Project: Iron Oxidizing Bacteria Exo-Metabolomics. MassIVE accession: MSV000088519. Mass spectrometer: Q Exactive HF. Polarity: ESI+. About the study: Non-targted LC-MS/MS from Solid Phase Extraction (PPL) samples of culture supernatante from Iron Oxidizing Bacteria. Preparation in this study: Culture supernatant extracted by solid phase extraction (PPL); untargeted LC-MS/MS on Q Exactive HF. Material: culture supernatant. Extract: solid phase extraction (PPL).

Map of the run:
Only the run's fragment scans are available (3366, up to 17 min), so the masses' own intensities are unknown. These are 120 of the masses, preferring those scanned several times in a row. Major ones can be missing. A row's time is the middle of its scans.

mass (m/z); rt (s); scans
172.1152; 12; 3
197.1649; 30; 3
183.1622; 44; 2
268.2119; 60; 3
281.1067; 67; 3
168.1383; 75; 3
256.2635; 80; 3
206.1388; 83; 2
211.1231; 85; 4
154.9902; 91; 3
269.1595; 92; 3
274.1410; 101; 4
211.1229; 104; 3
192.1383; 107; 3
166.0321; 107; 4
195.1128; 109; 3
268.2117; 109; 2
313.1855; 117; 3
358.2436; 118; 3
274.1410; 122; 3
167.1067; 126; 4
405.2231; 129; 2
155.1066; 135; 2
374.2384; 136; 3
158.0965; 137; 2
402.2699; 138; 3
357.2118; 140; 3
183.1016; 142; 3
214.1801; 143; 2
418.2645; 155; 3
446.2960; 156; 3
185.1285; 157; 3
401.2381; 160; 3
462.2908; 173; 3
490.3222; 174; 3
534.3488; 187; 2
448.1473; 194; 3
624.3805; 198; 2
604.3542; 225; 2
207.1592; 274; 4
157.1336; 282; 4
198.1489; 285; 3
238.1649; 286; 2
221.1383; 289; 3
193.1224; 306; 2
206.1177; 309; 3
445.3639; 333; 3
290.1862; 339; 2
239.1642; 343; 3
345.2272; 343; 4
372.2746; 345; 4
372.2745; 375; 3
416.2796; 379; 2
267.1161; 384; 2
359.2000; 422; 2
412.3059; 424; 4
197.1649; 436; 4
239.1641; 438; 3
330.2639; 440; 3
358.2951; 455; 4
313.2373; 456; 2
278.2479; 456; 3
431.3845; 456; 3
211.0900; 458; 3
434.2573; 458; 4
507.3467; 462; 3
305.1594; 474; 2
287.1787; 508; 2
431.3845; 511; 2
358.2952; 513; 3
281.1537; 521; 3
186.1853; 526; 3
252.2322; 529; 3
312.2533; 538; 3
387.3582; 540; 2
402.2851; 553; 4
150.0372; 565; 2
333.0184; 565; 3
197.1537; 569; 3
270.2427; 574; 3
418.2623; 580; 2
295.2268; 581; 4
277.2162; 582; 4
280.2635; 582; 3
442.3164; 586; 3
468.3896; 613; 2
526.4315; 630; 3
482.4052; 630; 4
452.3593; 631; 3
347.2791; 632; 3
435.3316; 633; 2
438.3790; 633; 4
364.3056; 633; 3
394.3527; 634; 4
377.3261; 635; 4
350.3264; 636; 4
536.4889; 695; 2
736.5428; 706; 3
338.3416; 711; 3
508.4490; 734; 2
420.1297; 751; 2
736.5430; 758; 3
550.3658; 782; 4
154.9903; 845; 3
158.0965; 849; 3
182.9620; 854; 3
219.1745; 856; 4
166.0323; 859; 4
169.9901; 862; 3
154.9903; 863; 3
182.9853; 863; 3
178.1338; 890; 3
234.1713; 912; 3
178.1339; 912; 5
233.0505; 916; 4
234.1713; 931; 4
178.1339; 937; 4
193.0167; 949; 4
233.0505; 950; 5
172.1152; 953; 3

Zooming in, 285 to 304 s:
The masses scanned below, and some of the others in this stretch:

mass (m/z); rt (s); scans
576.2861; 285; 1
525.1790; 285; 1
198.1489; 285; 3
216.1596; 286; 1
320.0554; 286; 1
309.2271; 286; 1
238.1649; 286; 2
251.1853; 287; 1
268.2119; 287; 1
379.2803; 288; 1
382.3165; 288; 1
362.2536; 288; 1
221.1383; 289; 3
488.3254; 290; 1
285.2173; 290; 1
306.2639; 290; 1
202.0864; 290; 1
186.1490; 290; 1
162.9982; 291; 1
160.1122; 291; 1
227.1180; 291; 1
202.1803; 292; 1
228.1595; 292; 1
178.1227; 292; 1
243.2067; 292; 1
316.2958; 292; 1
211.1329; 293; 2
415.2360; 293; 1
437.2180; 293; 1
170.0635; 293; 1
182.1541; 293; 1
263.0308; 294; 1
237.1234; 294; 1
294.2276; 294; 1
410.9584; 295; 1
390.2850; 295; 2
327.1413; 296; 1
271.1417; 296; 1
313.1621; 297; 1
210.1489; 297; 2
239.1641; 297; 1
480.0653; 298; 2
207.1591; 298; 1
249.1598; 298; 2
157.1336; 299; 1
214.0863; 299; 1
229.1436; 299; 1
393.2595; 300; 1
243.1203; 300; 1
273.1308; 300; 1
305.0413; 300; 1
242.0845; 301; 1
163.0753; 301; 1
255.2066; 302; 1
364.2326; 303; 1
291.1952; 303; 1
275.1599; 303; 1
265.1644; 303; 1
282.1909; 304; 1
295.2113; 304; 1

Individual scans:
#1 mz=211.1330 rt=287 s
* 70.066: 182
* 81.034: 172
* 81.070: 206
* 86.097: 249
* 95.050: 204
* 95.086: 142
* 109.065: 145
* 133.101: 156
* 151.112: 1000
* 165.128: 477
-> Neutral losses: CH2O2 to 165.128, C2H4O2 to 151.112. By mass alone: 165.128 C11H17O+, 151.112 C10H15O+, 133.101 C10H13+, 109.065 C7H9O+, 95.086 C7H11+, 95.050 C6H7O+, 86.097 C5H12N+, 81.070 C6H9+, 81.034 C5H5O+.

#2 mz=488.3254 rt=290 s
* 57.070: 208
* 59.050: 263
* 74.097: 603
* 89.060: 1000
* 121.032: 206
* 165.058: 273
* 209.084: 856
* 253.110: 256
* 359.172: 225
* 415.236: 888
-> By mass alone: 89.060 C4H9O2+, 74.097 C4H12N+, 59.050 C3H7O+, 57.070 C4H9+.

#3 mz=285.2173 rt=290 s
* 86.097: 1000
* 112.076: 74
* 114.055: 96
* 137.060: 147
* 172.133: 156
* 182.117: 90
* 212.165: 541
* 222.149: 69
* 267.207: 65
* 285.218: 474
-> Composition C15H29N2O3+; not identified further. Confidence 0.99.
Peaks: 285.218 = C15H29N2O3+ (precursor) | 267.207 = C15H27N2O2+ (loss of H2O) | 222.149 = C13H20NO2+ | 212.165 = C12H22NO2+ (loss of C3H7NO) | 182.117 = C10H16NO2+ (loss of C5H13NO) | 172.133 = C9H18NO2+ (loss of C6H11NO) | 137.060 = C8H9O2+ | 114.055 = C5H8NO2+ (loss of C10H21NO) | 112.076 = C6H10NO+ (loss of C9H19NO2) | 86.097 = C5H12N+ (loss of C10H17NO3)

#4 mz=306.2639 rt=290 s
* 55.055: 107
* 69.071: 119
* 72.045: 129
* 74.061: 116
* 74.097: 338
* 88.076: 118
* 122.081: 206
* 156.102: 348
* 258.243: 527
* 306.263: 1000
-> Likely formula C16H35NO4 ([M+H]+, ion C16H36NO4+). Confidence 0.72.
Chance of each structure for C16H35NO4 [M+H]+: [O-][N+](CCO)(CCO)CCCCCCCCCCCCO (in silico) (10%) | 2-hydroxy-N,N-bis(2-hydroxyethyl)dodecan-1-amine oxide, CCCCCCCCCCC(O)C[N+]([O-])(CCO)CCO (9%) | other (81%)
Peaks: 306.263 = C16H36NO4+ (precursor) | 258.243 = C15H32NO2+ (loss of CH4O2) | 156.102 = C8H14NO2+ | 122.081 = C4H12NO3+ (loss of C12H24O) | 88.076 = C4H10NO+ | 74.097 = C4H12N+ | 74.061 = C3H8NO+ | 72.045 = C3H6NO+ | 69.071 = C5H9+ | 55.055 = C4H7+

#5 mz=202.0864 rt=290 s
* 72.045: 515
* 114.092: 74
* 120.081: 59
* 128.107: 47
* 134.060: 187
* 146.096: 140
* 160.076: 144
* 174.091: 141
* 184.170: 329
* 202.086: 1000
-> Tentative composition C12H12NO2+. Confidence 0.84.
Peaks: 202.086 = C12H12NO2+ (precursor) | 174.091 = C11H12NO+ (loss of CO) | 160.076 = C10H10NO+ (loss of C2H2O) | 146.096 = C10H12N+ (loss of C2O2) | 134.060 = C8H8NO+ (loss of C4H4O) | 120.081 = C8H10N+ (loss of C4H2O2) | 72.045 = C3H6NO+ (loss of C9H6O)

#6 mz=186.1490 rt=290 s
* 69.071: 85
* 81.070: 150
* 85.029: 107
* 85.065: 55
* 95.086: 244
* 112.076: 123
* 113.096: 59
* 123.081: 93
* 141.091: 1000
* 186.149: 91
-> Composition C10H20NO2+; not identified further. Confidence 1.00.
Peaks: 186.149 = C10H20NO2+ (precursor) | 141.091 = C8H13O2+ (loss of C2H7N) | 123.081 = C8H11O+ | 113.096 = C7H13O+ (loss of C3H7NO) | 112.076 = C6H10NO+ (loss of C4H10O) | 95.086 = C7H11+ (loss of C3H9NO2) | 85.065 = C5H9O+ (loss of C5H11NO) | 85.029 = C4H5O2+ (loss of C6H15N) | 81.070 = C6H9+ (loss of C4H11NO2) | 69.071 = C5H9+ (loss of C5H11NO2)

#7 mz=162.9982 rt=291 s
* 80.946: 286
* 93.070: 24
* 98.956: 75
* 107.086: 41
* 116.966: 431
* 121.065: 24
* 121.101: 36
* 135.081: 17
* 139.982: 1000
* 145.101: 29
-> Likely inorganic or metal-containing ion. Confidence 0.80.

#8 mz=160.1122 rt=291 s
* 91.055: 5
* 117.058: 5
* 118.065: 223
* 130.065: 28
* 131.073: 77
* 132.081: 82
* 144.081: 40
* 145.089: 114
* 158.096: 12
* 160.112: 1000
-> Composition C11H14N+; not identified further. Confidence 1.00.
Peaks: 160.112 = C11H14N+ (precursor) | 145.089 = C10H11N+• | 144.081 = C10H10N+ (loss of CH4) | 132.081 = C9H10N+ (loss of C2H4) | 131.073 = C9H9N+• | 130.065 = C9H8N+ (loss of C2H6) | 118.065 = C8H8N+ (loss of C3H6)

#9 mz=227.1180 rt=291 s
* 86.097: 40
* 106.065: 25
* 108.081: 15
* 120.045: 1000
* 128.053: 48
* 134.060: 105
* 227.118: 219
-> Composition C14H15N2O+; not identified further. Confidence 1.00.
Peaks: 227.118 = C14H15N2O+ (precursor) | 134.060 = C8H8NO+ (loss of C6H7N) | 120.045 = C7H6NO+ (loss of C7H9N)

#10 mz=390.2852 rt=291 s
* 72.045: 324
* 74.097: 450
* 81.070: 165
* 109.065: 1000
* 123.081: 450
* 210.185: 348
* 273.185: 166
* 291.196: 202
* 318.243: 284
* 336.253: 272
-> Likely formula C20H39NO6 ([M+H]+, ion C20H40NO6+). Confidence 0.94.
Peaks: 318.243 = C20H32NO2+ | 291.196 = C18H27O3+ | 273.185 = C18H25O2+ | 210.185 = C13H24NO+ (loss of C7H16O5) | 123.081 = C8H11O+ | 109.065 = C7H9O+ | 81.070 = C6H9+ | 74.097 = C4H12N+ | 72.045 = C3H6NO+

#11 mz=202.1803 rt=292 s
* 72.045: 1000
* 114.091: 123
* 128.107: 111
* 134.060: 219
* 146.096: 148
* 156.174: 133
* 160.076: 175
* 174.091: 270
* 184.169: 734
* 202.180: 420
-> Likely formula C11H23NO2 ([M+H]+, ion C11H24NO2+). Confidence 0.89. Class: Fatty Acyls.
Chance of each structure for C11H23NO2 [M+H]+: CN(C)C(=O)CCCCCCCCO (in silico) (16%) | other (84%)
Peaks: 202.180 = C11H24NO2+ (precursor) | 184.169 = C11H22NO+ (loss of H2O) | 156.174 = C10H22N+ (loss of CH2O2) | 128.107 = C7H14NO+ (loss of C4H10O) | 114.091 = C6H12NO+ (loss of C5H12O) | 72.045 = C3H6NO+ (loss of C8H18O)

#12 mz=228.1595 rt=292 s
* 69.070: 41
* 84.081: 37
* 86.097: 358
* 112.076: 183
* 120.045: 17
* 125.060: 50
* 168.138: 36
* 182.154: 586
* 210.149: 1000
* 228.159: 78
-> Likely formula C12H21NO3 ([M+H]+, ion C12H22NO3+). Confidence 0.86.
Peaks: 228.159 = C12H22NO3+ (precursor) | 210.149 = C12H20NO2+ (loss of H2O) | 182.154 = C11H20NO+ (loss of CH2O2) | 125.060 = C7H9O2+ (loss of C5H13NO) | 112.076 = C6H10NO+ (loss of C6H12O2) | 86.097 = C5H12N+ (loss of C7H10O3) | 69.070 = C5H9+ (loss of C7H13NO3)

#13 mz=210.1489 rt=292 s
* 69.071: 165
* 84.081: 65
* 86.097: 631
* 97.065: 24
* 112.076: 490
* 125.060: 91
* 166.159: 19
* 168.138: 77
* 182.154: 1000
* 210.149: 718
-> Composition C12H20NO2+; not identified further. Confidence 1.00.
Peaks: 210.149 = C12H20NO2+ (precursor) | 182.154 = C11H20NO+ (loss of CO) | 168.138 = C10H18NO+ (loss of C2H2O) | 125.060 = C7H9O2+ (loss of C5H11N) | 112.076 = C6H10NO+ (loss of C6H10O) | 86.097 = C5H12N+ (loss of C7H8O2) | 84.081 = C5H10N+ (loss of C7H10O2) | 69.071 = C5H9+ (loss of C7H11NO2)

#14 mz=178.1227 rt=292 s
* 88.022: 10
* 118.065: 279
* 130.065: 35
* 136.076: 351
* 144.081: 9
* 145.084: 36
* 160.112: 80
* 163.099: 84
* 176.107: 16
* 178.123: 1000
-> Likely formula C11H15NO ([M+H]+, ion C11H16NO+). Confidence 0.91.
Peaks: 178.123 = C11H16NO+ (precursor) | 163.099 = C10H13NO+• | 160.112 = C11H14N+ (loss of H2O) | 136.076 = C8H10NO+ (loss of C3H6) | 130.065 = C9H8N+ | 118.065 = C8H8N+ (loss of C3H8O)

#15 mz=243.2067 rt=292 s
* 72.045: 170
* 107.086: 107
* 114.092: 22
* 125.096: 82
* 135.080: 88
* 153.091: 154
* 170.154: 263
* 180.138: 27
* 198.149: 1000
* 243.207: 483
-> Likely formula C13H26N2O2 ([M+H]+, ion C13H27N2O2+). Confidence 0.96.
Chance of each structure for C13H26N2O2 [M+H]+: N,N,N',N'-tetramethylnonanediamide, CN(C)C(=O)CCCCCCCC(=O)N(C)C (41%) | other (59%)
Peaks: 243.207 = C13H27N2O2+ (precursor) | 198.149 = C11H20NO2+ (loss of C2H7N) | 170.154 = C10H20NO+ (loss of C3H7NO) | 125.096 = C8H13O+ (loss of C5H14N2O) | 107.086 = C8H11+ | 72.045 = C3H6NO+ (loss of C10H21NO)

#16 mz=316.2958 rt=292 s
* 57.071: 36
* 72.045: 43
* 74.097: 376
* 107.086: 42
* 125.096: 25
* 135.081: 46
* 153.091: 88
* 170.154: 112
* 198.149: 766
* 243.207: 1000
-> Formula candidates: C17H38N3O2+ 0.64. Top candidate: [M+H]+ of C17H37N3O2. If C17H38N3O2+: fragment formulas: 243.207 C13H27N2O2+, 170.154 C10H20NO+, 153.091 C9H13O2+, 135.081 C9H11O+, 107.086 C8H11+, 74.097 C4H12N+, 72.045 C3H6NO+.

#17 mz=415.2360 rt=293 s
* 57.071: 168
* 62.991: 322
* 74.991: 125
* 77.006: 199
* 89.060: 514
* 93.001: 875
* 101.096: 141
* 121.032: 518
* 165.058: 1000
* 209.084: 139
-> Formula candidates: C18H39O8S+ 0.11. By mass alone: 101.096 C6H13O+, 89.060 C4H9O2+.

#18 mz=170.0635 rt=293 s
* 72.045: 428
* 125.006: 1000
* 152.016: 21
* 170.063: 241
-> Likely formula C8H11NOS ([M+H]+, ion C8H12NOS+). Confidence 0.97.
Chance of each structure for C8H11NOS [M+H]+: N,N,5-trimethylthiophene-2-carboxamide, Cc1ccc(C(=O)N(C)C)s1 (6%) | N,N,4-trimethylthiophene-2-carboxamide, Cc1csc(C(=O)N(C)C)c1 (4%) | other (90%)
Peaks: 170.063 = C8H12NOS+ (precursor) | 125.006 = C6H5OS+ (loss of C2H7N) | 72.045 = C3H6NO+ (loss of C5H6S)

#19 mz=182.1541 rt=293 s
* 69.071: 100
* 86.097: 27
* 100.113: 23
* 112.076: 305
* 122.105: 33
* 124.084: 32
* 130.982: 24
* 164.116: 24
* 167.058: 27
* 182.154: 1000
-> Composition C11H20NO+; not identified further. May be an in-source fragment. Confidence 0.99.
Peaks: 182.154 = C11H20NO+ (precursor) | 112.076 = C6H10NO+ (loss of C5H10) | 100.113 = C6H14N+ (loss of C5H6O) | 86.097 = C5H12N+ (loss of C6H8O) | 69.071 = C5H9+ (loss of C6H11NO)

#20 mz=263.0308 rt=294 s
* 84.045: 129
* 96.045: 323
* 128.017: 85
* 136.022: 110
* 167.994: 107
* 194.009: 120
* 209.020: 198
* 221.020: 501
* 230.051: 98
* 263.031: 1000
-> Likely formula C12H10N2OS2 ([M+H]+, ion C12H11N2OS2+). Confidence 0.85.
Peaks: 263.031 = C12H11N2OS2+ (precursor) | 230.051 = C12H10N2OS+• | 221.020 = C10H9N2S2+ (loss of C2H2O) | 209.020 = C9H9N2S2+ (loss of C3H2O) | 194.009 = C9H8NS2+ (loss of C3H3NO) | 167.994 = C7H6NS2+ (loss of C5H5NO) | 136.022 = C7H6NS+ (loss of C5H5NOS) | 128.017 = C5H6NOS+ (loss of C7H5NS) | 96.045 = C5H6NO+ (loss of C7H5NS2) | 84.045 = C4H6NO+ (loss of C8H5NS2)

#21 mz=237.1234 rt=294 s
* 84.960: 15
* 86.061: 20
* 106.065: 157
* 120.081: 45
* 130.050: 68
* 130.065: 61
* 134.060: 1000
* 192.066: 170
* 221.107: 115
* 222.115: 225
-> Composition C12H17N2O3+; not identified further. Confidence 0.99.
Peaks: 192.066 = C10H10NO3+ (loss of C2H7N) | 134.060 = C8H8NO+ (loss of C4H9NO2) | 130.065 = C9H8N+ (loss of C3H9NO3) | 130.050 = C5H8NO3+ (loss of C7H9N) | 120.081 = C8H10N+ (loss of C4H7NO3) | 106.065 = C7H8N+ (loss of C5H9NO3)

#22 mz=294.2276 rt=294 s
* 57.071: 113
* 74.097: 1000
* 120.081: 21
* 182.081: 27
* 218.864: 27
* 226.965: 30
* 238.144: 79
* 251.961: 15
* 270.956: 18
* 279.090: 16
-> Tentative composition C14H32NO5+. Confidence 0.85.
Peaks: 74.097 = C4H12N+ | 57.071 = C4H9+

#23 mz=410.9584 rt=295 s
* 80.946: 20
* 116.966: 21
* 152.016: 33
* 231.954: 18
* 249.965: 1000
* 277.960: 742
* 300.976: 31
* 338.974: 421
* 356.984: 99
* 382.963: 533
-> Likely inorganic or metal-containing ion. Confidence 0.80.

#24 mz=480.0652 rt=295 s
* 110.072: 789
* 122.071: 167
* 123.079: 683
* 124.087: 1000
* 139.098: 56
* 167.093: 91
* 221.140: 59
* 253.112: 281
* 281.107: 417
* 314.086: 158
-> By mass alone: 167.093 C7H11N4O+, 139.098 C6H11N4+, 124.087 C6H10N3+, 122.071 C6H8N3+, 110.072 C5H8N3+.

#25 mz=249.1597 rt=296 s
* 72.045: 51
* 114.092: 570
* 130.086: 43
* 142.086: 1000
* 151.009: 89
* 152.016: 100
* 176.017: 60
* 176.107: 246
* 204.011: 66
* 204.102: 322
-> Composition C14H21N2O2+; not identified further. Confidence 0.99.
Peaks: 204.102 = C12H14NO2+ (loss of C2H7N) | 176.107 = C11H14NO+ (loss of C3H7NO) | 142.086 = C7H12NO2+ (loss of C7H9N) | 130.086 = C6H12NO2+ (loss of C8H9N) | 114.092 = C6H12NO+ (loss of C8H9NO) | 72.045 = C3H6NO+ (loss of C11H15NO)

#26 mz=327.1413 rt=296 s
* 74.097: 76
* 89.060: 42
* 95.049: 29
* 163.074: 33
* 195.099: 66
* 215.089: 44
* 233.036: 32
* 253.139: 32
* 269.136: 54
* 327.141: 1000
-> Tentative composition C14H24NaO7+. This spectrum alone may not be enough to confirm it. Confidence 0.73.
Peaks: 327.141 = C14H24NaO7+ (precursor) | 269.136 = C12H22NaO5+ (loss of C2H2O2) | 215.089 = C8H16NaO5+ (loss of C6H8O2) | 195.099 = C9H16NaO3+ (loss of C5H8O4) | 163.074 = C8H12NaO2+ (loss of C6H12O5) | 95.049 = C6H7O+ | 89.060 = C4H9O2+

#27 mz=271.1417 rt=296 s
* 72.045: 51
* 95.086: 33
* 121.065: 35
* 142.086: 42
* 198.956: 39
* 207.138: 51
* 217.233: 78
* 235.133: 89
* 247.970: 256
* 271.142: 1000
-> Composition C14H20N2NaO2+; not identified further. Another ion of the same compound would help confirm this.

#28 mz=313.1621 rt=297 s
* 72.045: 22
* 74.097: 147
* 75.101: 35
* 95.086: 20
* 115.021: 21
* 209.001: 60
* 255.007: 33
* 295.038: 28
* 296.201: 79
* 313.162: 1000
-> By mass alone: 95.086 C7H11+, 74.097 C4H12N+, 72.045 C3H6NO+.

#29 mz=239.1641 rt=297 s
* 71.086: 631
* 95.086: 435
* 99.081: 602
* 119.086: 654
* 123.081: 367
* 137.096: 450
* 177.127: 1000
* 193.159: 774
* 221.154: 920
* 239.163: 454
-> Composition C14H23O3+; not identified further. Confidence 1.00.
Peaks: 239.163 = C14H23O3+ (precursor) | 221.154 = C14H21O2+ (loss of H2O) | 193.159 = C13H21O+ (loss of CH2O2) | 177.127 = C12H17O+ (loss of C2H6O2) | 137.096 = C9H13O+ (loss of C5H10O2) | 123.081 = C8H11O+ (loss of C6H12O2) | 119.086 = C9H11+ (loss of C5H12O3) | 99.081 = C6H11O+ (loss of C8H12O2) | 95.086 = C7H11+ (loss of C7H12O3) | 71.086 = C5H11+ (loss of C9H12O3)

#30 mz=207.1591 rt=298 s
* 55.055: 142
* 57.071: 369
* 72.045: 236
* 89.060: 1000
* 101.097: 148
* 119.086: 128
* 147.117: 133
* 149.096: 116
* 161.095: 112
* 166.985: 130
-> Likely Triethylene glycol monobutyl ether, CCCCOCCOCCOCCO or a close isomer (C10H22O4, [M+H]+). Confidence 0.71.
Chance of each structure for C10H22O4 [M+H]+: Triethylene glycol monobutyl ether, CCCCOCCOCCOCCO (35%) | other (65%)
Peaks: 119.086 = C9H11+ | 101.097 = C6H13O+ (loss of C4H10O3) | 89.060 = C4H9O2+ (loss of C6H14O2) | 57.071 = C4H9+ (loss of C6H14O4) | 55.055 = C4H7+

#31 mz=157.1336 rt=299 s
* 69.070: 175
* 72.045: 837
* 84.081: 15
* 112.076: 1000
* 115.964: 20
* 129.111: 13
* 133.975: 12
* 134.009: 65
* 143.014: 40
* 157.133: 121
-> Likely formula C8H16N2O ([M+H]+, ion C8H17N2O+). Confidence 0.96.
Chance of each structure for C8H16N2O [M+H]+: N,N-dimethylpiperidine-1-carboxamide, CN(C)C(=O)N1CCCCC1 (43%) | other (57%)
Peaks: 157.133 = C8H17N2O+ (precursor) | 112.076 = C6H10NO+ (loss of C2H7N) | 72.045 = C3H6NO+ (loss of C5H11N) | 69.070 = C5H9+ (loss of C3H8N2O)

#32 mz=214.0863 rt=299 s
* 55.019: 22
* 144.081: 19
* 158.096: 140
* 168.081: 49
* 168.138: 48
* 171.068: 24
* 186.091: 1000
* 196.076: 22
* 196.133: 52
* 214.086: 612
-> Composition C13H12NO2+; not identified further. Confidence 1.00.
Peaks: 214.086 = C13H12NO2+ (precursor) | 186.091 = C12H12NO+ (loss of CO) | 168.081 = C12H10N+ (loss of CH2O2) | 158.096 = C11H12N+ (loss of C2O2)

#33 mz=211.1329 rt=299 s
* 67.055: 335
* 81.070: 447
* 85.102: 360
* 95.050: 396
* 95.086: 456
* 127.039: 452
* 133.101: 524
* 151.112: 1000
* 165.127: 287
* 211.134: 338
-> Neutral losses: CH2O2 to 165.127, C2H4O2 to 151.112. By mass alone: 165.127 C11H17O+, 151.112 C10H15O+, 133.101 C10H13+, 127.039 C6H7O3+, 95.086 C7H11+, 95.050 C6H7O+, 85.102 C6H13+, 81.070 C6H9+, 67.055 C5H7+.

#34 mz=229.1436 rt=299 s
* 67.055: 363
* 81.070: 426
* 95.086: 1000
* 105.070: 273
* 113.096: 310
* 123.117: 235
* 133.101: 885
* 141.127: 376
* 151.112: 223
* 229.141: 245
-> Composition C12H21O4+; not identified further. Confidence 1.00.
Peaks: 151.112 = C10H15O+ (loss of C2H6O3) | 141.127 = C9H17O+ (loss of C3H4O3) | 133.101 = C10H13+ | 123.117 = C9H15+ (loss of C3H6O4) | 113.096 = C7H13O+ (loss of C5H8O3) | 105.070 = C8H9+ | 95.086 = C7H11+ (loss of C5H10O4) | 81.070 = C6H9+ (loss of C6H12O4) | 67.055 = C5H7+ (loss of C7H14O4)

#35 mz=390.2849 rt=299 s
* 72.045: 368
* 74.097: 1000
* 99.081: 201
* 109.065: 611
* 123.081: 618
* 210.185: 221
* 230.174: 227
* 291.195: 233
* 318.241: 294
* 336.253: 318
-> Likely formula C20H39NO6 ([M+H]+, ion C20H40NO6+). Confidence 0.94.
Peaks: 123.081 = C8H11O+ | 109.065 = C7H9O+ | 99.081 = C6H11O+ | 74.097 = C4H12N+ | 72.045 = C3H6NO+

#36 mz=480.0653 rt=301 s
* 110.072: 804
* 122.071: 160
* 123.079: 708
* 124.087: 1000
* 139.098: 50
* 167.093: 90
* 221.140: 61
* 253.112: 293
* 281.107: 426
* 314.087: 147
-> By mass alone: 167.093 C7H11N4O+, 139.098 C6H11N4+, 124.087 C6H10N3+, 122.071 C6H8N3+, 110.072 C5H8N3+.

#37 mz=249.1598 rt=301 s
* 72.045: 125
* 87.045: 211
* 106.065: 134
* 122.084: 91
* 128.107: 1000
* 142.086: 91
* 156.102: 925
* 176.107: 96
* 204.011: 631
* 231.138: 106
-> Tentative composition C14H21N2O2+. Confidence 0.54.
Chance of each structure for C14H20N2O2 [M+H]+: N',N'-dimethyl-N-phenylhexanediamide, CN(C)C(=O)CCCCC(=O)Nc1ccccc1 (10%) | 6-acetamido-N-phenylhexanamide, CC(=O)NCCCCCC(=O)Nc1ccccc1 (5%) | N'-phenyloctanediamide, NC(=O)CCCCCCC(=O)Nc1ccccc1 (3%) | other (82%)
Peaks: 176.107 = C11H14NO+ (loss of C3H7NO) | 156.102 = C8H14NO2+ (loss of C6H7N) | 142.086 = C7H12NO2+ (loss of C7H9N) | 128.107 = C7H14NO+ (loss of C7H7NO) | 106.065 = C7H8N+ (loss of C7H13NO2) | 87.045 = C4H7O2+ (loss of C10H14N2) | 72.045 = C3H6NO+ (loss of C11H15NO)

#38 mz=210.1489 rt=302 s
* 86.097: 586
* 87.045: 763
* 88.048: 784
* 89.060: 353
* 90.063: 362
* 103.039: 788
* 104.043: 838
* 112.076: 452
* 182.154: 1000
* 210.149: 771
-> Composition C12H20NO2+; not identified further. Confidence 0.94.
Peaks: 210.149 = C12H20NO2+ (precursor) | 182.154 = C11H20NO+ (loss of CO) | 112.076 = C6H10NO+ (loss of C6H10O) | 87.045 = C4H7O2+ (loss of C8H13N) | 86.097 = C5H12N+ (loss of C7H8O2)

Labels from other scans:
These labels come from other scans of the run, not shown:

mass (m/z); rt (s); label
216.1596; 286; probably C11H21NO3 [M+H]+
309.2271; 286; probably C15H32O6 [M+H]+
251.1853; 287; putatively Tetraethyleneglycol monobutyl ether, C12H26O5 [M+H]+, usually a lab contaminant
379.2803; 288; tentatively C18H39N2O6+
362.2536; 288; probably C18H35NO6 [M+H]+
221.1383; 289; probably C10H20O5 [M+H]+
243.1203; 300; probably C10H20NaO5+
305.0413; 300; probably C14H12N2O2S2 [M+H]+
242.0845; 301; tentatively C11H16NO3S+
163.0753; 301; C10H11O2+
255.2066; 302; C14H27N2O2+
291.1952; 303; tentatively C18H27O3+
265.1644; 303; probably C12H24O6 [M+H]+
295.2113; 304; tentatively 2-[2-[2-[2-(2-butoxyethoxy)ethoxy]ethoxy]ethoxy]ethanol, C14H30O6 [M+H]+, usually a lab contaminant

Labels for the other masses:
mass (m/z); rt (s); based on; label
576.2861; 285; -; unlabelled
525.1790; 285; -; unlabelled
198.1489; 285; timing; probably [M+H-H2O]+ of the molecule that gives 216.1596 (C11H21NO3)
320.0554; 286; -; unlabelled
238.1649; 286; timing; probably [M+NH4]+ of the molecule that gives 221.1383 (C10H20O5)
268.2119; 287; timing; probably [M+NH4]+ of the molecule that gives 251.1853 (putatively Tetraethyleneglycol monobutyl ether), usually a lab contaminant
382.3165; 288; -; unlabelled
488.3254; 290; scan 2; unlabelled
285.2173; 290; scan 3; C15H29N2O3+
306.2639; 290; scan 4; probably C16H35NO4 [M+H]+
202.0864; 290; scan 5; tentatively C12H12NO2+
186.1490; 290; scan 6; C10H20NO2+
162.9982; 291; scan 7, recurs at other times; probably an inorganic or metal-containing ion (perhaps background, or a peak's tail)
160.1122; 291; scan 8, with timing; probably [M+H-H2O]+ of the molecule that gives 178.1227 (C11H15NO)
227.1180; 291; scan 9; C14H15N2O+
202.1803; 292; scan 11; probably C11H23NO2 [M+H]+
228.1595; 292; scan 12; probably C12H21NO3 [M+H]+
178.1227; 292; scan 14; probably C11H15NO [M+H]+
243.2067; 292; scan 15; probably C13H26N2O2 [M+H]+
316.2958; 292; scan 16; unlabelled
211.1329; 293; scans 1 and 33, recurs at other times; unlabelled (perhaps background, or a peak's tail)
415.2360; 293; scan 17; unlabelled
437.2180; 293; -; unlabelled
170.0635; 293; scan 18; probably C8H11NOS [M+H]+
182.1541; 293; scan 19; C11H20NO+
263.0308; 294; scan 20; probably C12H10N2OS2 [M+H]+
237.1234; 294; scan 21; C12H17N2O3+
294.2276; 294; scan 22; tentatively C14H32NO5+
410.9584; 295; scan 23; probably an inorganic or metal-containing ion
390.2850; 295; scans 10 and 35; probably C20H39NO6 [M+H]+
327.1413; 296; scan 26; tentatively C14H24NaO7+
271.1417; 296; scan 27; probably C14H20N2NaO2+
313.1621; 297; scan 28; unlabelled
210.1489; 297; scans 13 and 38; C12H20NO2+
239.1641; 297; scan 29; C14H23O3+
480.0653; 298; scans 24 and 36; unlabelled
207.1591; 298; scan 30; likely Triethylene glycol monobutyl ether or an isomer, C10H22O4 [M+H]+, usually a lab contaminant
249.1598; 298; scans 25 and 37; C14H21N2O2+
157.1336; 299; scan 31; probably C8H16N2O [M+H]+
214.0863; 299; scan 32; C13H12NO2+
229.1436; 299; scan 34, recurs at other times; C12H21O4+ (perhaps background, or a peak's tail)
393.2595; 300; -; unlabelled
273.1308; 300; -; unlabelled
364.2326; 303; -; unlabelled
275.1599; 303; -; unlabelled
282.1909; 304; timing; probably [M+NH4]+ of the molecule that gives 265.1644 (C12H24O6)

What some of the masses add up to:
- At 286 s, 2 masses probably come from one molecule, C11H21NO3: 216.1596 [M+H]+ and 198.1489 [M+H-H2O]+.
- At 287 s, 2 masses probably come from one molecule, putatively Tetraethyleneglycol monobutyl ether (C12H26O5), usually a lab contaminant: 251.1853 [M+H]+ and 268.2119 [M+NH4]+.
- At 289 s, 2 masses probably come from one molecule, C10H20O5: 221.1383 [M+H]+ and 238.1649 [M+NH4]+.
- At 292 s, 2 masses probably come from one molecule, C11H15NO: 178.1227 [M+H]+ and 160.1122 [M+H-H2O]+.
- At 303 s, 2 masses probably come from one molecule, C12H24O6: 265.1644 [M+H]+ and 282.1909 [M+NH4]+.